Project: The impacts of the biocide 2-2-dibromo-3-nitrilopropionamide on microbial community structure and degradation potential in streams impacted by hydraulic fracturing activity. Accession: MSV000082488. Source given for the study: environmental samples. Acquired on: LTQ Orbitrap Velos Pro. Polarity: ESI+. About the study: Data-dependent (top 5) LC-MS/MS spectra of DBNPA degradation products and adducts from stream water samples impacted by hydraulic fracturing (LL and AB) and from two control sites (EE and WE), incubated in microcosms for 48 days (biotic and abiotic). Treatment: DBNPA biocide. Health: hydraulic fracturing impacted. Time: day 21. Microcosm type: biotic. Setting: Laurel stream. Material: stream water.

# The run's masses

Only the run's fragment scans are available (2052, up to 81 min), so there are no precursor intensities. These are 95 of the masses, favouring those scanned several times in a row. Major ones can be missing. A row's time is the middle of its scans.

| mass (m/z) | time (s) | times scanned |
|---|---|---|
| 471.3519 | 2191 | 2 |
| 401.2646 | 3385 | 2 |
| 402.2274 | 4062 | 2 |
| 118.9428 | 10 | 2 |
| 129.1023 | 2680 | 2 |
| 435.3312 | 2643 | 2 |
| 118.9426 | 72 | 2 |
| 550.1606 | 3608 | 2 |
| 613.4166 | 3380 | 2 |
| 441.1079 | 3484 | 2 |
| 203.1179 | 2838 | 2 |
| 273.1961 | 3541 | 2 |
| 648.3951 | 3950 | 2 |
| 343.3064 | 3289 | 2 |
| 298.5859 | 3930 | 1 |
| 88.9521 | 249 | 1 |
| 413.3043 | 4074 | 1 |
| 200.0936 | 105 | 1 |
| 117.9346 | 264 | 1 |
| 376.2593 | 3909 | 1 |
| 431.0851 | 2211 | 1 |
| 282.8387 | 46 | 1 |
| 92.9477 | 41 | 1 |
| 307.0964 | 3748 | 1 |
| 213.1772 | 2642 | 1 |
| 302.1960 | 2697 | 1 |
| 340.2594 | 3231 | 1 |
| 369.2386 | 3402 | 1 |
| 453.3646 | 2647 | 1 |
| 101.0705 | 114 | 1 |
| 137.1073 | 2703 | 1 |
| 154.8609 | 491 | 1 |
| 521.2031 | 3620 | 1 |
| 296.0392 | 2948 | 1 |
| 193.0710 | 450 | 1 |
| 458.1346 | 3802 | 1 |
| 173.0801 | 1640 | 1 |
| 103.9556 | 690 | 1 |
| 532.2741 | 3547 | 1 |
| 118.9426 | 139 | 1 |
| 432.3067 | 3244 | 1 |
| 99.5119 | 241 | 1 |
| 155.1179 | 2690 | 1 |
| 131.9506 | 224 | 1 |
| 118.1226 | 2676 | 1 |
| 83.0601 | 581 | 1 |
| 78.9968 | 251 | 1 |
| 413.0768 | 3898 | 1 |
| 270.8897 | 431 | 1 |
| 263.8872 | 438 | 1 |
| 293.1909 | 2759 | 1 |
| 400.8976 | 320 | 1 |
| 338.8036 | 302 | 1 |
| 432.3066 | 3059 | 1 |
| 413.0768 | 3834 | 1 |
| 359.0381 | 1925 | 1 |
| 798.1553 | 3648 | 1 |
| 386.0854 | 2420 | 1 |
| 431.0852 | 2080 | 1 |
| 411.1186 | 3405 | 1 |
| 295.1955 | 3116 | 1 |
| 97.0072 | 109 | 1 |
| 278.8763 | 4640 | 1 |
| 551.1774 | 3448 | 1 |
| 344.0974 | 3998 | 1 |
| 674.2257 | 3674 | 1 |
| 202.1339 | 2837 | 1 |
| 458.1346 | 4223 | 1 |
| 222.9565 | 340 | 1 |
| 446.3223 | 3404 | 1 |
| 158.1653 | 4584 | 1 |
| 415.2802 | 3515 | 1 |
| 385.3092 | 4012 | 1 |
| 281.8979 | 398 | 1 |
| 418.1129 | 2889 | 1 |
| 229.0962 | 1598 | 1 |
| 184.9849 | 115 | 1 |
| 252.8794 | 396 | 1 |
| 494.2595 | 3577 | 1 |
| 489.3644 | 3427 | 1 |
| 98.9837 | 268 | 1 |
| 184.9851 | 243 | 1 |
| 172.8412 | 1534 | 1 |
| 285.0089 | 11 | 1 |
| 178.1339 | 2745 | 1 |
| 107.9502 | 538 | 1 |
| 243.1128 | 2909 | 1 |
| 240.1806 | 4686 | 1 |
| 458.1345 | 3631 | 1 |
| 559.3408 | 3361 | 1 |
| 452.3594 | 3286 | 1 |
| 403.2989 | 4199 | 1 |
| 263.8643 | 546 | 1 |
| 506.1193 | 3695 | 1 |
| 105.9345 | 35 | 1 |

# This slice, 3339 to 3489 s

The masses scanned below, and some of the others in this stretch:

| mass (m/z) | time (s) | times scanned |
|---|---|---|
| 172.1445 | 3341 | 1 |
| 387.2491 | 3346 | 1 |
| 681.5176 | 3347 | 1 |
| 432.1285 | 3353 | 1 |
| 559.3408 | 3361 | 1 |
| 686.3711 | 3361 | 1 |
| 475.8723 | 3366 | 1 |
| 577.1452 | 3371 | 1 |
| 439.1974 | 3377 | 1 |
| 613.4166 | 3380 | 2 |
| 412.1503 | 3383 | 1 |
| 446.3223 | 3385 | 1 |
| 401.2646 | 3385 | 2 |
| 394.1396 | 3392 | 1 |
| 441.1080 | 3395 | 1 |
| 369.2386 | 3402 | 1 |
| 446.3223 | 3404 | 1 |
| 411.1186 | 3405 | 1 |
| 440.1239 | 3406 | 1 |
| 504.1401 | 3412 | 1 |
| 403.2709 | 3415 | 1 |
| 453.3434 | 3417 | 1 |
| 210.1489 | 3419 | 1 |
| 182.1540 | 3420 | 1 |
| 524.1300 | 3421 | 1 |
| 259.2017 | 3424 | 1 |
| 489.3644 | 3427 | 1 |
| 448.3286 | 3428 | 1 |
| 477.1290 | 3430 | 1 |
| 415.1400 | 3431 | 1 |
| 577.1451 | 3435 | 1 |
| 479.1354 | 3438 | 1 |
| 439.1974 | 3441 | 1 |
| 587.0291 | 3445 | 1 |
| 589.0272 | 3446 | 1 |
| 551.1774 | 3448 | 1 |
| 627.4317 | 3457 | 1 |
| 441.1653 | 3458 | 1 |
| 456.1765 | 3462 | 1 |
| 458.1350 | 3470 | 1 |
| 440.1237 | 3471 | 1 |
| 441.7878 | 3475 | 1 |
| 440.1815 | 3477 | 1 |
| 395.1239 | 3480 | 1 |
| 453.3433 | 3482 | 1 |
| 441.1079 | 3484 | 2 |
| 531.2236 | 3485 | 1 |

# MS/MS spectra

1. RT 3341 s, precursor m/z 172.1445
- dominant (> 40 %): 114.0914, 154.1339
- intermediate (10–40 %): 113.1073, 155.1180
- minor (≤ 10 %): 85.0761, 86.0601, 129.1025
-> C8H18N3O+; most likely C8H17N3O as [M+H]+. No structure assigned. Likely class: Carboxylic acids and derivatives.
Peak formulas, by exact mass:
  m/z 155.1180 C8H15N2O+ loss of NH3
  m/z 154.1339 C8H16N3+ loss of H2O
  m/z 129.1025 C6H13N2O+ loss of C2H5N
  m/z 114.0914 C6H12NO+ loss of C2H6N2
  m/z 113.1073 C6H13N2+ loss of C2H5NO
  m/z 86.0601 C4H8NO+ loss of C4H10N2
  m/z 85.0761 C4H9N2+ loss of C4H9NO

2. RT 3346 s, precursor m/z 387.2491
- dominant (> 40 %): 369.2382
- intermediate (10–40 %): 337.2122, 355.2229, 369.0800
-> C19H35N2O6+; most likely C19H34N2O6 as [M+H]+. No structure assigned.
Peak formulas, by exact mass:
  m/z 369.2382 C19H33N2O5+ loss of H2O
  m/z 355.2229 C18H31N2O5+ loss of CH4O
  m/z 337.2122 C18H29N2O4+
Candidates for C19H34N2O6 [M+H]+, with the chance of each:
  COC(=O)CCCCC(=O)NCCCCCCNC(=O)CCCCC(=O)O (in silico): 0.14
  not listed: 0.86

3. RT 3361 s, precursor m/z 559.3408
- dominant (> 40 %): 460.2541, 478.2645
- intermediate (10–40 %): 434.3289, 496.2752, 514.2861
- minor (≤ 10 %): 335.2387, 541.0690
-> Neutral losses: C2H7N to 514.2861. Tentative formulas, best first: C28H51N2O7S+ 0.09. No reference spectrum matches.

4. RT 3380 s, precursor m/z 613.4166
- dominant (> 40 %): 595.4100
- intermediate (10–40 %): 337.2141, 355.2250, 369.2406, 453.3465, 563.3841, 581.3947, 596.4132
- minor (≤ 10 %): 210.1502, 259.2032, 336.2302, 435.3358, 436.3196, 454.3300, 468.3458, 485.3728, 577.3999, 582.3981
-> C31H57N4O8+; most likely C31H56N4O8 as [M+H]+. No structure assigned. Likely class: Fatty Acyls.
Peak formulas, by exact mass:
  m/z 595.4100 C31H55N4O7+ loss of H2O
  m/z 581.3947 C30H53N4O7+ loss of CH4O
  m/z 577.3999 C31H53N4O6+ loss of 2 H2O
  m/z 563.3841 C30H51N4O6+
  m/z 369.2406 C19H33N2O5+
  m/z 355.2250 C18H31N2O5+
  m/z 259.2032 C13H27N2O3+
  m/z 210.1502 C12H20NO2+
Candidates for C31H56N4O8 [M+H]+, with the chance of each:
  COC(=O)CCCCC(=O)NCCCCCCNC(=O)CCCCC(=O)NCCCCCCNC(=O)CCCCC(=O)O (in silico): 0.16
  not listed: 0.84

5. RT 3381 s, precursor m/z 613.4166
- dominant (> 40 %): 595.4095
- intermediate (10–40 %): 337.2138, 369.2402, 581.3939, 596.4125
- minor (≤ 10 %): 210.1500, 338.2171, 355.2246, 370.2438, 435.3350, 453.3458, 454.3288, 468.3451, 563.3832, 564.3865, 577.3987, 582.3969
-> C31H57N4O8+; most likely C31H56N4O8 as [M+H]+. No structure assigned. Likely class: Fatty Acyls.
Peak formulas, by exact mass:
  m/z 595.4095 C31H55N4O7+ loss of H2O
  m/z 581.3939 C30H53N4O7+ loss of CH4O
  m/z 563.3832 C30H51N4O6+
  m/z 369.2402 C19H33N2O5+
  m/z 355.2246 C18H31N2O5+
  m/z 337.2138 C18H29N2O4+
Candidates for C31H56N4O8 [M+H]+, with the chance of each:
  COC(=O)CCCCC(=O)NCCCCCCNC(=O)CCCCC(=O)NCCCCCCNC(=O)CCCCC(=O)O (in silico): 0.16
  not listed: 0.84

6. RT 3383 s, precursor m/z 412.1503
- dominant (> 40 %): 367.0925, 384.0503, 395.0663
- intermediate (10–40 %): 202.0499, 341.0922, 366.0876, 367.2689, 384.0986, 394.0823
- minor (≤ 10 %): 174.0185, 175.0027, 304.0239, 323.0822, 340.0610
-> [M+H-H2O]+ of C21H23N3O7; a weak lead is Amicycline, CN(C)C1C(=O)C(C(N)=O)=C(O)C2(O)C(=O)C3=C(O)c4c(ccc(N)c4O)CC3CC12 or something close to it.

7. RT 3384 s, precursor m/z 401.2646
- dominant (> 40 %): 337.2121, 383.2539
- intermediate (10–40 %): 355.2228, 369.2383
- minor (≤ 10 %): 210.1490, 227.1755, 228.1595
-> C20H37N2O6+; most likely C20H36N2O6 as [M+H]+. No structure assigned.
Peak formulas, by exact mass:
  m/z 383.2539 C20H35N2O5+ loss of H2O
  m/z 369.2383 C19H33N2O5+ loss of CH4O
  m/z 355.2228 C18H31N2O5+ loss of C2H6O
  m/z 337.2121 C18H29N2O4+
  m/z 228.1595 C12H22NO3+
  m/z 227.1755 C12H23N2O2+
  m/z 210.1490 C12H20NO2+

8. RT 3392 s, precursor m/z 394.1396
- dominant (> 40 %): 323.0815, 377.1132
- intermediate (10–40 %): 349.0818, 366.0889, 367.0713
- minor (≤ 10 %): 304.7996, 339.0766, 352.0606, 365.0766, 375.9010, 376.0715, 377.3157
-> Best ion formula, uncertain: C21H20N3O5+.
Peak formulas, by exact mass:
  m/z 377.1132 C21H17N2O5+ loss of NH3
  m/z 349.0818 C19H13N2O5+ loss of C2H7N
  m/z 323.0815 C21H11N2O2+

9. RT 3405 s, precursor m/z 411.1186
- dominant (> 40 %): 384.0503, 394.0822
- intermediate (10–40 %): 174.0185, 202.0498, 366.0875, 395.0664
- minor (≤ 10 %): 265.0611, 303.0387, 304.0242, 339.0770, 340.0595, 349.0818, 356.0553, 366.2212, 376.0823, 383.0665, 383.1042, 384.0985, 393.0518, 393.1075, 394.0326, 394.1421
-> Reads as metal adduct ion.

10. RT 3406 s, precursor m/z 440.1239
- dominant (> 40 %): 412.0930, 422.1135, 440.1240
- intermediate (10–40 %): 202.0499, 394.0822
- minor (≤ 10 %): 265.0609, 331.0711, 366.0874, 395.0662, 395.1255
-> C25H18N3O5+; most likely C25H17N3O5 as [M+H]+. No structure assigned.
Peak formulas, by exact mass:
  m/z 440.1240 precursor
  m/z 422.1135 C25H16N3O4+ loss of H2O
  m/z 412.0930 C23H14N3O5+ loss of C2H4
  m/z 394.0822 C23H12N3O4+ loss of C2H6O
  m/z 366.0874 C22H12N3O3+ loss of C3H6O2
  m/z 265.0609 C15H9N2O3+
  m/z 202.0499 C11H8NO3+

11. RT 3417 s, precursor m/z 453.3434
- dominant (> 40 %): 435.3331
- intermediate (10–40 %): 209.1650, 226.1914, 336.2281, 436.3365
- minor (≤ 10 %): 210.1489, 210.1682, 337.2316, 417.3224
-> The ion is C24H45N4O4+. Likely class: Lactams.
Peak formulas, by exact mass:
  m/z 435.3331 C24H43N4O3+ loss of H2O
  m/z 417.3224 C24H41N4O2+ loss of 2 H2O
  m/z 336.2281 C18H30N3O3+
  m/z 226.1914 C12H24N3O+
  m/z 210.1489 C12H20NO2+
  m/z 209.1650 C12H21N2O+

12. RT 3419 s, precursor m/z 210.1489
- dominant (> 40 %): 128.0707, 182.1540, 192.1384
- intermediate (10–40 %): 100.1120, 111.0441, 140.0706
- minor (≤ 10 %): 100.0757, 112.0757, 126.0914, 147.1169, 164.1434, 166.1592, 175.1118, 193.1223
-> The ion is C12H20NO2+.
Peak formulas, by exact mass:
  m/z 192.1384 C12H18NO+ loss of H2O
  m/z 182.1540 C11H20NO+ loss of CO
  m/z 175.1118 C12H15O+ loss of H2O + NH3
  m/z 166.1592 C11H20N+ loss of CO2
  m/z 164.1434 C11H18N+ loss of CH2O2
  m/z 147.1169 C11H15+ loss of CH5NO2
  m/z 140.0706 C7H10NO2+ loss of C5H10
  m/z 128.0707 C6H10NO2+ loss of C6H10
  m/z 126.0914 C7H12NO+ loss of C5H8O
  m/z 112.0757 C6H10NO+ loss of C6H10O
  m/z 111.0441 C6H7O2+ loss of C6H13N
  m/z 100.1120 C6H14N+
  m/z 100.0757 C5H10NO+

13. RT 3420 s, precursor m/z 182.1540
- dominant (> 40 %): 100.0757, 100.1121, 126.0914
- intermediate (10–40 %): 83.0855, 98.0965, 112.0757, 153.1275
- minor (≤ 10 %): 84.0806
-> C11H20NO+; most likely C11H19NO as [M+H]+. No structure assigned.
Peak formulas, by exact mass:
  m/z 153.1275 C10H17O+ loss of CH3N
  m/z 126.0914 C7H12NO+ loss of C4H8
  m/z 112.0757 C6H10NO+ loss of C5H10
  m/z 100.1121 C6H14N+ loss of C5H6O
  m/z 100.0757 C5H10NO+ loss of C6H10
  m/z 98.0965 C6H12N+ loss of C5H8O
  m/z 84.0806 C5H10N+ loss of C6H10O
  m/z 83.0855 C6H11+ loss of C5H9NO

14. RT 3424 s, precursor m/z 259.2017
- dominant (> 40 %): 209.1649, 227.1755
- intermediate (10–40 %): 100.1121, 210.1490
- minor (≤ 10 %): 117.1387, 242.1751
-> C13H27N2O3+; most likely C13H26N2O3 as [M+H]+. No structure assigned. Likely class: Fatty Acyls.
Peak formulas, by exact mass:
  m/z 242.1751 C13H24NO3+ loss of NH3
  m/z 227.1755 C12H23N2O2+ loss of CH4O
  m/z 210.1490 C12H20NO2+
  m/z 209.1649 C12H21N2O+
  m/z 117.1387 C6H17N2+
  m/z 100.1121 C6H14N+
Candidates for C13H26N2O3 [M+H]+, with the chance of each:
  methyl 6-(6-aminohexylamino)-6-oxohexanoate, COC(=O)CCCCC(=O)NCCCCCCN: 0.47
  7-(6-aminohexylamino)-7-oxoheptanoic acid, NCCCCCCNC(=O)CCCCCC(=O)O: 0.09
  not listed: 0.44

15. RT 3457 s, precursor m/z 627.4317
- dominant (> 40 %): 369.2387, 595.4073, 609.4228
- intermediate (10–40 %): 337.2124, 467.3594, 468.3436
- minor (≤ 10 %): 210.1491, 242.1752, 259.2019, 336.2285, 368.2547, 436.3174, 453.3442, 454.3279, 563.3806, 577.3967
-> C32H59N4O8+; most likely C32H58N4O8 as [M+H]+. No structure assigned. Likely class: Fatty Acyls.
Peak formulas, by exact mass:
  m/z 609.4228 C32H57N4O7+ loss of H2O
  m/z 595.4073 C31H55N4O7+ loss of CH4O
  m/z 577.3967 C31H53N4O6+
  m/z 563.3806 C30H51N4O6+
  m/z 468.3436 C25H46N3O5+
  m/z 454.3279 C24H44N3O5+
  m/z 369.2387 C19H33N2O5+
  m/z 368.2547 C19H34N3O4+
  m/z 337.2124 C18H29N2O4+
  m/z 336.2285 C18H30N3O3+
  m/z 259.2019 C13H27N2O3+
  m/z 210.1491 C12H20NO2+
Candidates for C32H58N4O8 [M+H]+, with the chance of each:
  COC(=O)CCCCC(=O)NCCCCCCNC(=O)CCCCC(=O)NCCCCCCNC(=O)CCCCC(=O)OC (in silico): 0.15
  not listed: 0.85

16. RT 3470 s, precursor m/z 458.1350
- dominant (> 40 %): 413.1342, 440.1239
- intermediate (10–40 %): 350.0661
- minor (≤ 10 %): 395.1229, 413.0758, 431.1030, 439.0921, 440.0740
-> Best ion formula, uncertain: C25H20N3O6+. Another ion of the same compound would help confirm this.
Peak formulas, by exact mass:
  m/z 440.1239 C25H18N3O5+ loss of H2O
  m/z 413.1342 C24H19N3O4+•
  m/z 413.0758 C23H13N2O6+ loss of C2H7N
  m/z 350.0661 C19H12NO6+

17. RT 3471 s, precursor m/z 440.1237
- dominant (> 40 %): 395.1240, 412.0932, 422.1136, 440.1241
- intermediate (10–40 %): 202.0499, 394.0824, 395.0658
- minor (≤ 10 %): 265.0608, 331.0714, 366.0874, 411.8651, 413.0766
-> C25H18N3O5+; most likely C25H17N3O5 as [M+H]+. No structure assigned.
Peak formulas, by exact mass:
  m/z 440.1241 precursor
  m/z 422.1136 C25H16N3O4+ loss of H2O
  m/z 412.0932 C23H14N3O5+ loss of C2H4
  m/z 395.1240 C24H17N3O3+•
  m/z 394.0824 C23H12N3O4+ loss of C2H6O
  m/z 366.0874 C22H12N3O3+ loss of C3H6O2
  m/z 331.0714 C19H11N2O4+
  m/z 265.0608 C15H9N2O3+
  m/z 202.0499 C11H8NO3+

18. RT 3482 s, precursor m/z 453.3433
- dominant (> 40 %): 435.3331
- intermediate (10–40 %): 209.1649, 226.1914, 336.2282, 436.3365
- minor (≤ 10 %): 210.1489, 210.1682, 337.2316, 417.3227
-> The ion is C24H45N4O4+. Likely class: Lactams.
Peak formulas, by exact mass:
  m/z 435.3331 C24H43N4O3+ loss of H2O
  m/z 417.3227 C24H41N4O2+ loss of 2 H2O
  m/z 336.2282 C18H30N3O3+
  m/z 226.1914 C12H24N3O+
  m/z 210.1489 C12H20NO2+
  m/z 209.1649 C12H21N2O+

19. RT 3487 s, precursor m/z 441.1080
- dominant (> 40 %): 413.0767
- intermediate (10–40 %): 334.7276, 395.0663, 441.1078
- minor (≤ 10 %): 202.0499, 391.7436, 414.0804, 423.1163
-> Best ion formula, uncertain: C25H17N2O6+.
Peak formulas, by exact mass:
  m/z 441.1078 precursor
  m/z 413.0767 C23H13N2O6+ loss of C2H4
Candidates for C25H16N2O6 [M+H]+, with the chance of each:
  CCOC(=O)c1ccc(N2C(=O)c3ccc(-c4nc5ccccc5c(=O)o4)cc3C2=O)cc1: 0.09
  CCOC(=O)c1cccc(N2C(=O)c3ccc(-c4nc5ccccc5c(=O)o4)cc3C2=O)c1 (in silico): 0.04
  not listed: 0.87

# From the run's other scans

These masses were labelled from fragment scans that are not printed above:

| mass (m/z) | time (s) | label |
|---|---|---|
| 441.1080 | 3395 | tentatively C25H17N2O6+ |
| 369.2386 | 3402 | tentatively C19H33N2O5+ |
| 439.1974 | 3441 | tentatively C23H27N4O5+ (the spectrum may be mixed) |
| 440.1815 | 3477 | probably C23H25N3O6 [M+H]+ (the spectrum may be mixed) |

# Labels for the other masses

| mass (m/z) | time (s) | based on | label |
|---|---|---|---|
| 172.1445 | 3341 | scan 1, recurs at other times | probably C8H17N3O [M+H]+ (perhaps background, or a peak's tail) |
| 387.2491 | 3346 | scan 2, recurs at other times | probably C19H34N2O6 [M+H]+ (perhaps background, or a peak's tail) |
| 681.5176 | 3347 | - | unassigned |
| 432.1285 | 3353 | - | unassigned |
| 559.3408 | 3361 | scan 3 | unassigned |
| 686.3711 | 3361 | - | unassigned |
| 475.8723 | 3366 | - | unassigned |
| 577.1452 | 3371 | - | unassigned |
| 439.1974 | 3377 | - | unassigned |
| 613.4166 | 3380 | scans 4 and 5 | probably C31H56N4O8 [M+H]+ |
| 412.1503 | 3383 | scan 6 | tentatively Amicycline or an isomer, C21H23N3O7 [M+H-H2O]+ |
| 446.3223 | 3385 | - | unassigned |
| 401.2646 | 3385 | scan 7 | probably C20H36N2O6 [M+H]+ |
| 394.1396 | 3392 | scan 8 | tentatively C21H20N3O5+ |
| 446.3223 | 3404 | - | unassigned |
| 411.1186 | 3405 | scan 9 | probably a metal adduct ion |
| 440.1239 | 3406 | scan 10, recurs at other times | probably C25H17N3O5 [M+H]+ (perhaps background, or a peak's tail) |
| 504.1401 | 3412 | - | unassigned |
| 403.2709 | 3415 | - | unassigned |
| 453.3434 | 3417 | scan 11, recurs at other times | C24H45N4O4+ (perhaps background, or a peak's tail) |
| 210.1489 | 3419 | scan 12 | C12H20NO2+ |
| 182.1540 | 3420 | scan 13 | probably C11H19NO [M+H]+ |
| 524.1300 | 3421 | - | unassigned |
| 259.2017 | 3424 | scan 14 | probably C13H26N2O3 [M+H]+ |
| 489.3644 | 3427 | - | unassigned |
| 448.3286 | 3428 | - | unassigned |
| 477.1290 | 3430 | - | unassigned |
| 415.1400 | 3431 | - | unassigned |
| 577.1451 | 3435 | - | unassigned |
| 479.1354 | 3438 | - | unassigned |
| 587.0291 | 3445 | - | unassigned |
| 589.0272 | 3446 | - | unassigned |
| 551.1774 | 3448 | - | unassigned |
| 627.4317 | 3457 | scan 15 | probably C32H58N4O8 [M+H]+ |
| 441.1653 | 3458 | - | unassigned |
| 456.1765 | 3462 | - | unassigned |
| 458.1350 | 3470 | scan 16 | tentatively C25H20N3O6+ |
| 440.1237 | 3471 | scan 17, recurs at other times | probably C25H17N3O5 [M+H]+ (perhaps background, or a peak's tail) |
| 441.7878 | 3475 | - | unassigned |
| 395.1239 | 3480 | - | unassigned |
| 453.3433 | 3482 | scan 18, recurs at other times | C24H45N4O4+ (perhaps background, or a peak's tail) |
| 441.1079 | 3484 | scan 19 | tentatively C25H17N2O6+ |
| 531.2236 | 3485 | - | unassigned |